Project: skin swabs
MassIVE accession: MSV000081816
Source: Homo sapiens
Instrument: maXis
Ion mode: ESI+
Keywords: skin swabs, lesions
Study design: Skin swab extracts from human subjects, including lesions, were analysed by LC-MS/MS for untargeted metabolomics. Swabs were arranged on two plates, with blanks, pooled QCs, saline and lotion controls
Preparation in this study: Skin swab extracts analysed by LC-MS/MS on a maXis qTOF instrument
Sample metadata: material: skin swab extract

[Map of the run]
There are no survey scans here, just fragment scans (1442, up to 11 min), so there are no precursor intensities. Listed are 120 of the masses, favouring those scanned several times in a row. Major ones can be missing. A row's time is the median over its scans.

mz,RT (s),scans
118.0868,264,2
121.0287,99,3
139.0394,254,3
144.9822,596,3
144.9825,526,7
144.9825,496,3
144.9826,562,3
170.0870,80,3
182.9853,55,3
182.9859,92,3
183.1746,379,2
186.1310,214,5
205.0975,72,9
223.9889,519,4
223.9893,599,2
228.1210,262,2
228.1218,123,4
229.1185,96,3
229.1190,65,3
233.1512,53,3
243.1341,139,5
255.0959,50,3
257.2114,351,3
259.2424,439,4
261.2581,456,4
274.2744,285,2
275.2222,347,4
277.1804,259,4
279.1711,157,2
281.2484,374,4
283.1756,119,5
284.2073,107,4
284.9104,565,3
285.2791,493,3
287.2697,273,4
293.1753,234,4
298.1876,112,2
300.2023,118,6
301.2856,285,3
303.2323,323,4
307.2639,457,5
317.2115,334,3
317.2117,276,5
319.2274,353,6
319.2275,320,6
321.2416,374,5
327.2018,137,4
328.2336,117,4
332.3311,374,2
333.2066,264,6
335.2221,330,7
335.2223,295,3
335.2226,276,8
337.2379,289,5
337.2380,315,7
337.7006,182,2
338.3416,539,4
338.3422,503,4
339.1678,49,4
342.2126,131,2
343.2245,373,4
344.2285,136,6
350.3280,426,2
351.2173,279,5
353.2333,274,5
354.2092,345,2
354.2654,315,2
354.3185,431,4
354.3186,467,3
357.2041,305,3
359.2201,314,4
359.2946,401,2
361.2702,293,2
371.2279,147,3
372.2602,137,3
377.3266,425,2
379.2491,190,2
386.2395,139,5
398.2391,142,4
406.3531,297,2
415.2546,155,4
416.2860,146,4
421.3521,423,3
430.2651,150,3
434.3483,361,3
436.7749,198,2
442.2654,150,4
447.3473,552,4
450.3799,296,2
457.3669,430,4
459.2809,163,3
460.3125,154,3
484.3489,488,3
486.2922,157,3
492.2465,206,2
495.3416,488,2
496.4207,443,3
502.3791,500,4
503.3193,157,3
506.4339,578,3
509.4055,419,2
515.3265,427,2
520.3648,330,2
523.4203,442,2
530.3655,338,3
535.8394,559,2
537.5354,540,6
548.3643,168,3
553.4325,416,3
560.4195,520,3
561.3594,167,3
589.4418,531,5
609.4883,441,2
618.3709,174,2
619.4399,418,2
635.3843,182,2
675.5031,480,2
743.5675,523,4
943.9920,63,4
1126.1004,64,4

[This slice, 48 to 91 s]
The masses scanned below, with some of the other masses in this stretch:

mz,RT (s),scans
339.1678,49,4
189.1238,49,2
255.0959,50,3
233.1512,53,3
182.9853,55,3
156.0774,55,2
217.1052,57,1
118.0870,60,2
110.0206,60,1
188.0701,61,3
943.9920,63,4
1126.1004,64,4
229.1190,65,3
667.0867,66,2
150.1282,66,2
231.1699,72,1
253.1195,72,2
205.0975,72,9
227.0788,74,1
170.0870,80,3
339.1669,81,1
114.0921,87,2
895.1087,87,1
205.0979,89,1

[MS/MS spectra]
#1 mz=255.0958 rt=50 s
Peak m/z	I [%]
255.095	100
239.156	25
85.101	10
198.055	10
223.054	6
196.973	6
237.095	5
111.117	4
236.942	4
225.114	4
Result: By mass alone: 85.101 C6H13+.

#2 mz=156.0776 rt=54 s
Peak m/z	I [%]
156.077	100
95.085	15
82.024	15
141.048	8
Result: Composition C6H10N3O2+; not identified further. This scan alone may not settle the call.

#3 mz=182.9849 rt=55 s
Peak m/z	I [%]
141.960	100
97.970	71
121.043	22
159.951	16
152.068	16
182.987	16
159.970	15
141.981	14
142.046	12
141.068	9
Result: Probably not a sample metabolite as such: iron adduct ion, FeC5H7N2O2+. Confidence 0.70.

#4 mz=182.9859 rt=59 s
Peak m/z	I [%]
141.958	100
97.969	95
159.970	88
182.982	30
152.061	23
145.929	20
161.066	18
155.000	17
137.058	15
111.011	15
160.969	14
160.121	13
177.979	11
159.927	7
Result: Probably not a sample metabolite as such: iron adduct ion, FeC5H7N2O2+. Confidence 0.70.

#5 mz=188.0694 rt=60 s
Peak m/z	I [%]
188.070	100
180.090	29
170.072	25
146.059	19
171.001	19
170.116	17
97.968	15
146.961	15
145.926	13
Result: Composition C11H10NO2+; not identified further. This scan alone may not settle the call.

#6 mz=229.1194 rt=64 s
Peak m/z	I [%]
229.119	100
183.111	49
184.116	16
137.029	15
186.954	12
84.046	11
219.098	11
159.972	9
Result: Composition C10H17N2O4+; not identified further. This scan alone may not settle the call.

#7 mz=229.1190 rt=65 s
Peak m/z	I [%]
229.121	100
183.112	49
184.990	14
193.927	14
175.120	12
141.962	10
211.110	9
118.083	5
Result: Likely formula C10H16N2O4 ([M+H]+, ion C10H17N2O4+). This scan alone may not settle the call. Confidence 0.82.
Peak assignments: m/z 183.112 C9H15N2O2+ loss of CH2O2
Ranked candidates for C10H16N2O4 [M+H]+: Pyroglutamylvaline, CC(C)C(NC(=O)C1CCC(=O)N1)C(=O)O, p=24%; something else, p=76%

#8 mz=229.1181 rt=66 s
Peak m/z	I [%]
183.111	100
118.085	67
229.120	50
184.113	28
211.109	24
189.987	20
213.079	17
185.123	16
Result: Likely formula C10H16N2O4 ([M+H]+, ion C10H17N2O4+). Confidence 0.85.
Peak assignments: m/z 118.085 C5H12NO2+; m/z 183.111 C9H15N2O2+ loss of CH2O2; m/z 211.109 C10H15N2O3+ loss of H2O; m/z 229.120 C10H17N2O4+ precursor
Ranked candidates for C10H16N2O4 [M+H]+: Pyroglutamylvaline, CC(C)C(NC(=O)C1CCC(=O)N1)C(=O)O, p=26%; something else, p=74%

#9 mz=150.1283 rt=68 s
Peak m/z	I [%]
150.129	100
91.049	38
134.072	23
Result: Best ion formula, uncertain: C10H16N+. This scan alone may not settle the call.

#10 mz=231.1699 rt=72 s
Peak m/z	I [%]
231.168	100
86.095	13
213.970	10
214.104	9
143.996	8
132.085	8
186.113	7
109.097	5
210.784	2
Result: Best ion formula, uncertain: C11H23N2O3+. This scan alone may not settle the call.

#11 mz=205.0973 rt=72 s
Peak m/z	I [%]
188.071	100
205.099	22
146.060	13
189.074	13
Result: Likely Tryptophan, NC(Cc1c[nH]c2ccccc12)C(=O)O (C11H12N2O2, [M+H]+). Confidence 0.83. Likely class: Indoles and derivatives.
Peak assignments: m/z 146.060 C9H8NO+ loss of C2H5NO; m/z 188.071 C11H10NO2+ loss of NH3; m/z 205.099 C11H13N2O2+ precursor
Ranked candidates for C11H12N2O2 [M+H]+: Tryptophan, NC(Cc1c[nH]c2ccccc12)C(=O)O, p=83%; something else, p=17%

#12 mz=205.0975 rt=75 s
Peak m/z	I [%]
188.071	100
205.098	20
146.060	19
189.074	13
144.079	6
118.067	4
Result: Likely Tryptophan, NC(Cc1c[nH]c2ccccc12)C(=O)O (C11H12N2O2, [M+H]+). Confidence 0.83. Likely class: Indoles and derivatives.
Peak assignments: m/z 118.067 C8H8N+ (*c1c[nH]c2ccccc12); m/z 144.079 C10H10N+ loss of CH3NO2; m/z 146.060 C9H8NO+ loss of C2H5NO; m/z 188.071 C11H10NO2+ loss of NH3; m/z 205.098 C11H13N2O2+ precursor
Ranked candidates for C11H12N2O2 [M+H]+: Tryptophan, NC(Cc1c[nH]c2ccccc12)C(=O)O, p=83%; something else, p=17%

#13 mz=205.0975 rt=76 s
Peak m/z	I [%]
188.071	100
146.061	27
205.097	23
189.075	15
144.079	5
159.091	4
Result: Likely Tryptophan, NC(Cc1c[nH]c2ccccc12)C(=O)O (C11H12N2O2, [M+H]+). Confidence 0.83.
Peak assignments: m/z 144.079 C10H10N+ loss of CH3NO2; m/z 146.061 C9H8NO+ loss of C2H5NO; m/z 159.091 C10H11N2+ tryptophan immonium; m/z 188.071 C11H10NO2+ loss of NH3; m/z 205.097 C11H13N2O2+ precursor
Ranked candidates for C11H12N2O2 [M+H]+: Tryptophan, NC(Cc1c[nH]c2ccccc12)C(=O)O, p=83%; something else, p=17%

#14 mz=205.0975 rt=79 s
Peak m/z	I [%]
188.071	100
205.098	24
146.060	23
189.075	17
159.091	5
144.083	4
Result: Likely Tryptophan, NC(Cc1c[nH]c2ccccc12)C(=O)O (C11H12N2O2, [M+H]+). Confidence 0.84.
Peak assignments: m/z 146.060 C9H8NO+ loss of C2H5NO; m/z 159.091 C10H11N2+ tryptophan immonium; m/z 188.071 C11H10NO2+ loss of NH3; m/z 205.098 C11H13N2O2+ precursor
Ranked candidates for C11H12N2O2 [M+H]+: Tryptophan, NC(Cc1c[nH]c2ccccc12)C(=O)O, p=84%; something else, p=16%

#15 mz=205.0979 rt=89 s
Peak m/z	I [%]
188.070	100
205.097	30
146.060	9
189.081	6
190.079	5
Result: Likely Tryptophan, NC(Cc1c[nH]c2ccccc12)C(=O)O (C11H12N2O2, [M+H]+). Confidence 0.75.
Peak assignments: m/z 146.060 C9H8NO+ loss of C2H5NO; m/z 188.070 C11H10NO2+ loss of NH3; m/z 205.097 C11H13N2O2+ precursor
Ranked candidates for C11H12N2O2 [M+H]+: Tryptophan, NC(Cc1c[nH]c2ccccc12)C(=O)O, p=75%; something else, p=25%

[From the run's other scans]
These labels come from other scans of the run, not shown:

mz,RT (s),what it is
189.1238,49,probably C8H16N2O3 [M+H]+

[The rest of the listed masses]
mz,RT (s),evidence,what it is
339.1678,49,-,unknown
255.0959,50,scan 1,unknown
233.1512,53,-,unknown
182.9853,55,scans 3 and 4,probably an iron adduct ion
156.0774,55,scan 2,probably C6H10N3O2+
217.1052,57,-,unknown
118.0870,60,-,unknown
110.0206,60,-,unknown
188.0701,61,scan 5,probably C11H10NO2+
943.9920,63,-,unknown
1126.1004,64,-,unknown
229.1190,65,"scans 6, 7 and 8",probably C10H16N2O4 [M+H]+
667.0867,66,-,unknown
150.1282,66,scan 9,tentatively C10H16N+
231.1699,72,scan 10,tentatively C11H23N2O3+
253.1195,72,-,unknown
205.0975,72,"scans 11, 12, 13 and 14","likely Tryptophan, C11H12N2O2 [M+H]+"
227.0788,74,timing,probably [M+Na]+ of the molecule that gives 205.0975 (likely Tryptophan)
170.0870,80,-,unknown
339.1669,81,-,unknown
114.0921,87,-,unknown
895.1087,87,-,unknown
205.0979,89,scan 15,"likely Tryptophan, C11H12N2O2 [M+H]+"

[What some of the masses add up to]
- At 72 s, 2 masses probably come from one molecule, likely Tryptophan (C11H12N2O2): 205.0975 [M+H]+ and 227.0788 [M+Na]+.